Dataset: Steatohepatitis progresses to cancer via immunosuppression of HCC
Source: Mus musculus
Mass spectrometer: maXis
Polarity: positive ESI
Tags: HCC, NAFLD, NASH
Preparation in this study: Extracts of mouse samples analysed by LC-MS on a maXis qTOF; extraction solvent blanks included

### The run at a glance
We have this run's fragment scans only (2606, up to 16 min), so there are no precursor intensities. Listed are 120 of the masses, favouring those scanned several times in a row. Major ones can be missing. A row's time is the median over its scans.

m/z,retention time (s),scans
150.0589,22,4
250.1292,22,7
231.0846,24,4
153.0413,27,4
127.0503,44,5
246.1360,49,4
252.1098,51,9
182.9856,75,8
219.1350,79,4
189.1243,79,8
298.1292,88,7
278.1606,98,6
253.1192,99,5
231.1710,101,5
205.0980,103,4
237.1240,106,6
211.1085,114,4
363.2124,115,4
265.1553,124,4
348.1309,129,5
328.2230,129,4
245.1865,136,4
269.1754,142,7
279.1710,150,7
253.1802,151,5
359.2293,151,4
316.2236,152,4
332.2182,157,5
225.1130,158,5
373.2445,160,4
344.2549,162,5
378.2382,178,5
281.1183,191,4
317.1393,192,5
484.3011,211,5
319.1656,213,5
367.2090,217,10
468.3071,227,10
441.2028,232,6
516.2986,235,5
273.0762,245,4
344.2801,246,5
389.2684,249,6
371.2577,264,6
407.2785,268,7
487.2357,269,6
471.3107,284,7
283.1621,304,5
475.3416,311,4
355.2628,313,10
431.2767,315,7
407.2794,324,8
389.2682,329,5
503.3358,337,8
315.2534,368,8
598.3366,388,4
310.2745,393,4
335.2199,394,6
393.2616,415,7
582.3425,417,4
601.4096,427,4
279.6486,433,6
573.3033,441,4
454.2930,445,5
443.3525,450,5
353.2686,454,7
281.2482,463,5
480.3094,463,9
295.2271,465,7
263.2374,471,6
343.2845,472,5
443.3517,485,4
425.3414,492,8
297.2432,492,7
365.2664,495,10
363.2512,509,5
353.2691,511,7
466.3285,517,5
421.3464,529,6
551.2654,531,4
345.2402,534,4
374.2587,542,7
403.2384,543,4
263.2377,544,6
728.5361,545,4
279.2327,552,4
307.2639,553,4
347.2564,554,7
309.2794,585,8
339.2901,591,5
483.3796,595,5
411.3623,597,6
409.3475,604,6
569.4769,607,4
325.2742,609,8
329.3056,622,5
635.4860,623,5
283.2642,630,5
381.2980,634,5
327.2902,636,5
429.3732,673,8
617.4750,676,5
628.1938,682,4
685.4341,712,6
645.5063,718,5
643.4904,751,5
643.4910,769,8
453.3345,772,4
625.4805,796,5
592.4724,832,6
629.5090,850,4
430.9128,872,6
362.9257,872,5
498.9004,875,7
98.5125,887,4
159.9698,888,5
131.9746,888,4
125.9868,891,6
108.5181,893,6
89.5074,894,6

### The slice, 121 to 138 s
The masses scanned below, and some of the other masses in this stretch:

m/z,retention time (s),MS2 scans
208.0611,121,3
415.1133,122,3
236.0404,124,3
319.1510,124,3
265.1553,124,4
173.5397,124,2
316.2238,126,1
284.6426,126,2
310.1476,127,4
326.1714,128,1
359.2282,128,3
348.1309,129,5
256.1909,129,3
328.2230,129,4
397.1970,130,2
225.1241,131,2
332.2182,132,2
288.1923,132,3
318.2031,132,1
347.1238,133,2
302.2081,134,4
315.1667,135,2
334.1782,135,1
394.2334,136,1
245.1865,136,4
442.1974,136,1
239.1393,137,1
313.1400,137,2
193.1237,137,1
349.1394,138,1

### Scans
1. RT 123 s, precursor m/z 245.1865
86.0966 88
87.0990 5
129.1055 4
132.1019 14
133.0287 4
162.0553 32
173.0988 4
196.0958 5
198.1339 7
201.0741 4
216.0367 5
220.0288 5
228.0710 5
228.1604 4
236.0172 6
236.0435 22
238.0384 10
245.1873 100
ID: Likely formula C12H24N2O3 ([M+H]+, ion C12H25N2O3+). Class: Carboxylic acids and derivatives.
Assigned peaks:
  86.0966: C5H12N+ loss of C7H13NO3
  132.1019: C6H14NO2+ loss of C6H11NO
  228.1604: C12H22NO3+ loss of NH3
  245.1873: C12H25N2O3+ precursor

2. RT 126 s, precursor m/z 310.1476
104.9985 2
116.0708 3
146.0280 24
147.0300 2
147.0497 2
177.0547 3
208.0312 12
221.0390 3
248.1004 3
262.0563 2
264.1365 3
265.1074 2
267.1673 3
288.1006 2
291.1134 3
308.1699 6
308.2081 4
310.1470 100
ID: Best ion formula, uncertain: C16H24NO3S+. A better scan would help confirm this.

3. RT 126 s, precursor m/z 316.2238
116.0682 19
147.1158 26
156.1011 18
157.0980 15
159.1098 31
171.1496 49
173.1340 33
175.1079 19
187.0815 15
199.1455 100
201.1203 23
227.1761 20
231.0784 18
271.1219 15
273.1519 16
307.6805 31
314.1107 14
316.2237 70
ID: Likely formula C15H29N3O4 ([M+H]+, ion C15H30N3O4+). A better scan would help confirm this.
Assigned peaks:
  147.1158: C11H15+
  156.1011: C8H14NO2+ loss of C7H16N2O2
  157.0980: C7H13N2O2+ loss of C8H17NO2
  171.1496: C9H19N2O+ loss of C6H11NO3
  173.1340: C13H17+
  175.1079: C7H15N2O3+ loss of C8H15NO
  199.1455: C10H19N2O2+ loss of C5H11NO2
  227.1761: C12H23N2O2+ loss of C3H7NO2
  316.2237: C15H30N3O4+ precursor

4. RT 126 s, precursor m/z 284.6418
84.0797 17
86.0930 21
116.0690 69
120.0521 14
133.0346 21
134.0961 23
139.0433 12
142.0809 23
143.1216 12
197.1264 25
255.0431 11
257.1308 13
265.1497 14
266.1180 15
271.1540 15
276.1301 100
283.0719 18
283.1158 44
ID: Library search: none. Formula: undetermined. By mass alone: 84.0797 C5H10N+.

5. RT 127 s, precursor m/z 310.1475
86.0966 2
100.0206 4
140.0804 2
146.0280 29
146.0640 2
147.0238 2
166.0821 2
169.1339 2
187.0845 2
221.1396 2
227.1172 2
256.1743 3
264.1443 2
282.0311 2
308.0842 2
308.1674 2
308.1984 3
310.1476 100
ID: Likely formula C16H23NO3S ([M+H]+, ion C16H24NO3S+). A better scan would help confirm this.
Assigned peaks:
  86.0966: C5H12N+
  100.0206: C4H6NS+
  146.0280: C5H8NO2S+ loss of C11H16O
  146.0640: C6H12NOS+ loss of C10H12O2
  264.1443: C15H22NOS+ loss of CH2O2
  310.1476: C16H24NO3S+ precursor

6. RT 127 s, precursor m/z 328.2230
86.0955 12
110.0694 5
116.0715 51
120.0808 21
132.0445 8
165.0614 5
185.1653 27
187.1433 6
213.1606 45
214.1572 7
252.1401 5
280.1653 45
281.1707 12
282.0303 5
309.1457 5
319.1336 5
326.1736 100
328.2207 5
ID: Likely formula C16H29N3O4 ([M+H]+, ion C16H30N3O4+). A better scan would help confirm this.
Assigned peaks:
  86.0955: C5H12N+
  116.0715: C5H10NO2+
  120.0808: C8H10N+
  132.0445: C8H6NO+
  185.1653: C10H21N2O+ loss of C6H9NO3
  187.1433: C9H19N2O2+ loss of C7H11NO2
  213.1606: C11H21N2O2+ loss of C5H9NO2
  280.1653: C14H22N3O3+
  328.2207: C16H30N3O4+ precursor
Candidates for C16H29N3O4 [M+H]+, with the chance of each:
  Leu-Val-Pro, CC(C)CC(N)C(=O)NC(C(=O)N1CCCC1C(=O)O)C(C)C: 11%
  Ile-Val-Pro, CCC(C)C(N)C(=O)NC(C(=O)N1CCCC1C(=O)O)C(C)C: 10%
  Val-Leu-Pro, CC(C)CC(NC(=O)C(N)C(C)C)C(=O)N1CCCC1C(=O)O: 9%
  Val-Ile-Pro, CCC(C)C(NC(=O)C(N)C(C)C)C(=O)N1CCCC1C(=O)O: 7%
  not listed: 63%

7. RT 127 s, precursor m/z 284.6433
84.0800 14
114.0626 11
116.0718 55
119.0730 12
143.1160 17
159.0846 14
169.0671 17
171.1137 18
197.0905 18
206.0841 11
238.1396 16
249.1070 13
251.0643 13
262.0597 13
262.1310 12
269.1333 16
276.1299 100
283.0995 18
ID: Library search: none. Formula: undetermined. By mass alone: 84.0800 C5H10N+.

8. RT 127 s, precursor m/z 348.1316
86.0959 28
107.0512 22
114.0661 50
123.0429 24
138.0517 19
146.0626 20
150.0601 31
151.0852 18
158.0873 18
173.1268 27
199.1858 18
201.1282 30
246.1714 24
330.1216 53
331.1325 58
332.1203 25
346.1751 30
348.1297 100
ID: Best ion formula, uncertain: C14H22NO9+. The call may need more than this one scan.

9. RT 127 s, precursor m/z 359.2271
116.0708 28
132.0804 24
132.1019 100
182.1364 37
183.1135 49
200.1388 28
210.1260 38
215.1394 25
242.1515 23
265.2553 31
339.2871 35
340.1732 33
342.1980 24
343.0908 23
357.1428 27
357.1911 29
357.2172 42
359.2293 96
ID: Likely formula C16H30N4O5 ([M+H]+, ion C16H31N4O5+). A better scan would help confirm this.
Assigned peaks:
  116.0708: C5H10NO2+
  132.0804: C9H10N+
  132.1019: C6H14NO2+
  183.1135: C9H15N2O2+ loss of C7H16N2O3
  200.1388: C9H18N3O2+ loss of C7H13NO3
  215.1394: C10H19N2O3+ loss of C6H12N2O2
  242.1515: C11H20N3O3+ loss of C5H11NO2
  359.2293: C16H31N4O5+ precursor

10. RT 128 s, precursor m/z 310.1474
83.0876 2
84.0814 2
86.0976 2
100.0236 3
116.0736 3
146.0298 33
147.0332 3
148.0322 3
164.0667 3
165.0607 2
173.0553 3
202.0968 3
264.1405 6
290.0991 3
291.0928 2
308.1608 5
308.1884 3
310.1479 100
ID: Best ion formula, uncertain: C16H24NO3S+. A better scan would help confirm this.

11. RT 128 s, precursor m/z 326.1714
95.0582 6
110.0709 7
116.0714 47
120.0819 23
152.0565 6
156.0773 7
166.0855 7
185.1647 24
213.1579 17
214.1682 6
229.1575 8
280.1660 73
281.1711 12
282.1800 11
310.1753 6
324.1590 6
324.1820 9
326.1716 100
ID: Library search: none. Candidate ion formulas, none certain: C15H24N3O5+ 0.69. Top candidate: [M+H]+ of C15H23N3O5. Assuming C15H24N3O5+: assigned product ions: 282.1800 C14H24N3O3+, 280.1660 C14H22N3O3+, 185.1647 C10H21N2O+, 166.0855 C9H12NO2+, 156.0773 C6H10N3O2+, 152.0565 C4H10NO5+, 120.0819 C8H10N+, 116.0714 C5H10NO2+, 110.0709 C5H8N3+. Losses from the precursor: CO2 to 282.1800, CH2O2 to 280.1660.

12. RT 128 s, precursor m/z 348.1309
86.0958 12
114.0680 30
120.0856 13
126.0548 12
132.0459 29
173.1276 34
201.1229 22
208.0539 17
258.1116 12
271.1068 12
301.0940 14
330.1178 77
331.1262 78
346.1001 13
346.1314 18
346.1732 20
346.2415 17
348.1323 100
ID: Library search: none. Formula: undetermined. By mass alone: 86.0958 C5H12N+.

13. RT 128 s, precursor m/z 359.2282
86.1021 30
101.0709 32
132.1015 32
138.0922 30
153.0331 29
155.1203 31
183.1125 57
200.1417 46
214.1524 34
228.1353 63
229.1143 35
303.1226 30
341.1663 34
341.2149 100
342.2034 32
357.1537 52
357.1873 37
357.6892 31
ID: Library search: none. Formula: undetermined. Losses from the precursor: NH3 to 342.2034. By mass alone: 101.0709 C4H9N2O+.

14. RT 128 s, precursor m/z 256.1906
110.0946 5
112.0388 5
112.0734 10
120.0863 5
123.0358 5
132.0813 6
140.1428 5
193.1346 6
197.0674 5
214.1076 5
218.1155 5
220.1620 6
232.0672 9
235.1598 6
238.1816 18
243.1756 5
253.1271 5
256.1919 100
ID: Best ion formula, uncertain: C14H26NO3+.

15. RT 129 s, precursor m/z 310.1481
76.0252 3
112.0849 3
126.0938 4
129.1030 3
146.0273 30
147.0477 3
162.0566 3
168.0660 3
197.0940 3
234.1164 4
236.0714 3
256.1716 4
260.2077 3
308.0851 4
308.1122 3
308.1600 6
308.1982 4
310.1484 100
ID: Likely formula C16H23NO3S ([M+H]+, ion C16H24NO3S+). A better scan would help confirm this.
Assigned peaks:
  146.0273: C5H8NO2S+ loss of C11H16O
  147.0477: C6H11O2S+ loss of C10H13NO
  162.0566: C9H8NO2+ loss of C7H16OS
  168.0660: C8H10NO3+ loss of C8H14S
  234.1164: C10H20NO3S+ loss of C6H4
  310.1484: C16H24NO3S+ precursor

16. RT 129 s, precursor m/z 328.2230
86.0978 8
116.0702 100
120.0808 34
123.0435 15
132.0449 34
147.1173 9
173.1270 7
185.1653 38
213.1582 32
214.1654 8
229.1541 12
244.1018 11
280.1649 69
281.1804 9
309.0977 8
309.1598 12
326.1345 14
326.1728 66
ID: Best ion formula, uncertain: C16H30N3O4+.
Assigned peaks:
  86.0978: C5H12N+
  116.0702: C5H10NO2+
  120.0808: C8H10N+
  123.0435: C7H7O2+
  132.0449: C8H6NO+
  147.1173: C11H15+ loss of C5H15N3O4
  185.1653: C10H21N2O+ loss of C6H9NO3
  229.1541: C11H21N2O3+ loss of C5H9NO
  280.1649: C14H22N3O3+
Candidates for C16H29N3O4 [M+H]+, with the chance of each:
  Ile-Val-Pro, CCC(C)C(N)C(=O)NC(C(=O)N1CCCC1C(=O)O)C(C)C: 14%
  Leu-Val-Pro, CC(C)CC(N)C(=O)NC(C(=O)N1CCCC1C(=O)O)C(C)C: 13%
  Val-Leu-Pro, CC(C)CC(NC(=O)C(N)C(C)C)C(=O)N1CCCC1C(=O)O: 10%
  Val-Ile-Pro, CCC(C)C(NC(=O)C(N)C(C)C)C(=O)N1CCCC1C(=O)O: 7%
  not listed: 56%

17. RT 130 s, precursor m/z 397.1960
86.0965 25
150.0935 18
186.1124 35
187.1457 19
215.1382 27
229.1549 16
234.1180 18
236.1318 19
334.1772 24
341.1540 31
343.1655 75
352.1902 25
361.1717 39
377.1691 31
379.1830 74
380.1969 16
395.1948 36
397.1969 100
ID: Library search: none. Formula: undetermined. Losses from the precursor: 3 H2O to 343.1655. By mass alone: 86.0965 C5H12N+.

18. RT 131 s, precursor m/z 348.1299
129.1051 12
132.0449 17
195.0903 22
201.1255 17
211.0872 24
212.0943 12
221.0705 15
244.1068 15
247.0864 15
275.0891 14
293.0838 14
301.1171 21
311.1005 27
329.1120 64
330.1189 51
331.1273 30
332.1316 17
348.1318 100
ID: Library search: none. Candidate ion formulas, none certain: C17H20FN3O2P+ 0.59. Top candidate: [M+H]+ of C17H19FN3O2P. Losses from the precursor: H2O to 330.1189.

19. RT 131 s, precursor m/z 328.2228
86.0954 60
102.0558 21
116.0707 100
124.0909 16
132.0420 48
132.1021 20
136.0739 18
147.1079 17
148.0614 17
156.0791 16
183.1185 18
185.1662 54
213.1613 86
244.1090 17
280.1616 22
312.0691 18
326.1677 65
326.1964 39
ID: Best ion formula, uncertain: C16H30N3O4+.
Assigned peaks:
  86.0954: C5H12N+
  102.0558: C4H8NO2+
  116.0707: C5H10NO2+
  132.1021: C6H14NO2+ loss of C10H16N2O2
  148.0614: C5H10NO4+ loss of C11H20N2
  183.1185: C14H15+
  185.1662: C10H21N2O+ loss of C6H9NO3
  213.1613: C11H21N2O2+ loss of C5H9NO2
Candidates for C16H29N3O4 [M+H]+, with the chance of each:
  Ile-Val-Pro, CCC(C)C(N)C(=O)NC(C(=O)N1CCCC1C(=O)O)C(C)C: 17%
  Leu-Val-Pro, CC(C)CC(N)C(=O)NC(C(=O)N1CCCC1C(=O)O)C(C)C: 14%
  Val-Ile-Pro, CCC(C)C(NC(=O)C(N)C(C)C)C(=O)N1CCCC1C(=O)O: 6%
  Val-Leu-Pro, CC(C)CC(NC(=O)C(N)C(C)C)C(=O)N1CCCC1C(=O)O: 5%
  not listed: 58%

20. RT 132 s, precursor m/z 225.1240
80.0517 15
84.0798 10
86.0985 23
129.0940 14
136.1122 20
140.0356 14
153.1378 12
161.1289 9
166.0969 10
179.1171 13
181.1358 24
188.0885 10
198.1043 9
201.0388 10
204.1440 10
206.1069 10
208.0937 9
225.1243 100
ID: Best ion formula, uncertain: C11H17N2O3+.

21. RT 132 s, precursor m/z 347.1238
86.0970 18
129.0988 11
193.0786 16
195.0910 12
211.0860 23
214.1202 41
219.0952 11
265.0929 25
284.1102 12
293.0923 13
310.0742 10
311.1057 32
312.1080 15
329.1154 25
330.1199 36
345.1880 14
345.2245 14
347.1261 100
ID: Likely formula C17H18N2O6 ([M+H]+, ion C17H19N2O6+).
Assigned peaks:
  86.0970: C5H12N+
  195.0910: C13H11N2+ loss of C4H8O6
  211.0860: C13H11N2O+ loss of C4H8O5
  293.0923: C17H13N2O3+ loss of 3 H2O
  311.1057: C17H15N2O4+ loss of 2 H2O
  329.1154: C17H17N2O5+ loss of H2O
  347.1261: C17H19N2O6+ precursor
Candidates for C17H18N2O6 [M+H]+, with the chance of each:
  Nifedipine, COC(=O)C1=C(C)NC(C)=C(C(=O)OC)C1c1ccccc1[N+](=O)[O-]: 25%
  CCC(C)c1ccc(O)c(-c2c(C(=O)O)c(N)[nH]c(=O)c2C(=O)O)c1: 6%
  CC(C)(C)c1cccc(-c2c(C(=O)O)c(N)[nH]c(=O)c2C(=O)O)c1O: 4%
  not listed: 65%

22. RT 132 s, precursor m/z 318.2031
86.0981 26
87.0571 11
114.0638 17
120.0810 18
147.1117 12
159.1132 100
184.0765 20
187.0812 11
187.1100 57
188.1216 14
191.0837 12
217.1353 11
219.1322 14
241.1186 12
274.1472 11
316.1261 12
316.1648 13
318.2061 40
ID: Likely formula C14H27N3O5 ([M+H]+, ion C14H28N3O5+). A better scan would help confirm this.
Assigned peaks:
  86.0981: C5H12N+
  120.0810: C8H10N+
  147.1117: C6H15N2O2+ loss of C8H13NO3
  159.1132: C7H15N2O2+ loss of C7H13NO3
  217.1353: C13H17N2O+
  241.1186: C11H17N2O4+
  318.2061: C14H28N3O5+ precursor

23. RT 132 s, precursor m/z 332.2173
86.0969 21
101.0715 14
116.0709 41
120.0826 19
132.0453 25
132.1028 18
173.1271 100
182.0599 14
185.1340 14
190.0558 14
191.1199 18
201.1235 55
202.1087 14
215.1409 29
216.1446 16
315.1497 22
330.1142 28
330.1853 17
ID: Best ion formula, uncertain: C15H30N3O5+. A better scan would help confirm this.

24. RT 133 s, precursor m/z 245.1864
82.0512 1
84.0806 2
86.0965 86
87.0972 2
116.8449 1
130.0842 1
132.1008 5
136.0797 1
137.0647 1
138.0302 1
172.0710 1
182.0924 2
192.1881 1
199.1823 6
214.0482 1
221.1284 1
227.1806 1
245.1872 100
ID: [M+H]+ of C12H24N2O3; a weak lead is Leucylleucine, CC(C)CC(N)C(=O)NC(CC(C)C)C(=O)O or something close to it. Class: Carboxylic acids and derivatives. A better scan would help confirm this.
Assigned peaks:
  86.0965: C5H12N+ loss of C7H13NO3
  132.1008: C6H14NO2+ loss of C6H11NO
  199.1823: C11H23N2O+ loss of CH2O2
  245.1872: C12H25N2O3+ precursor
Candidates for C12H24N2O3 [M+H]+, with the chance of each:
  Leucylleucine, CC(C)CC(N)C(=O)NC(CC(C)C)C(=O)O: 23%
  H-Leu-Ile-OH, CCC(C)C(NC(=O)C(N)CC(C)C)C(=O)O: 10%
  H-Ile-Leu-OH, CCC(C)C(N)C(=O)NC(CC(C)C)C(=O)O: 3%
  not listed: 64%

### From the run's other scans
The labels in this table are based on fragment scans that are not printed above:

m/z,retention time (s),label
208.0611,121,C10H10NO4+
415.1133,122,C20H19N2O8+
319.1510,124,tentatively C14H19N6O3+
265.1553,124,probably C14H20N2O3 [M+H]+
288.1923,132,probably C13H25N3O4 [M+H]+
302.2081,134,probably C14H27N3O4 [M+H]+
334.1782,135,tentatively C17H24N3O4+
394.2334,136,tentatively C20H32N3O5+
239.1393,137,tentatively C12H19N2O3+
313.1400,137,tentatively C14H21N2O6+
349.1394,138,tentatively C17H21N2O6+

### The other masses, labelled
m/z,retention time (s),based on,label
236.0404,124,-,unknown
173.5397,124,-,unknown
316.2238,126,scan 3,probably C15H29N3O4 [M+H]+
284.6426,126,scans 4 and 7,unknown
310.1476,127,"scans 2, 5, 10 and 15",probably C16H23NO3S [M+H]+
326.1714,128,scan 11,unknown
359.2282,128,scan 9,probably C16H30N4O5 [M+H]+
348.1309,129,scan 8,tentatively C14H22NO9+
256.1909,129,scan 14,tentatively C14H26NO3+
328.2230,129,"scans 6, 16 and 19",probably C16H29N3O4 [M+H]+
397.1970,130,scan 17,unknown
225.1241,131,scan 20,tentatively C11H17N2O3+
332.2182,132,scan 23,tentatively C15H30N3O5+
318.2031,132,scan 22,probably C14H27N3O5 [M+H]+
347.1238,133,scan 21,probably C17H18N2O6 [M+H]+
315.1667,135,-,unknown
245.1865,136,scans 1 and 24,"tentatively Leucylleucine or an isomer, C12H24N2O3 [M+H]+"
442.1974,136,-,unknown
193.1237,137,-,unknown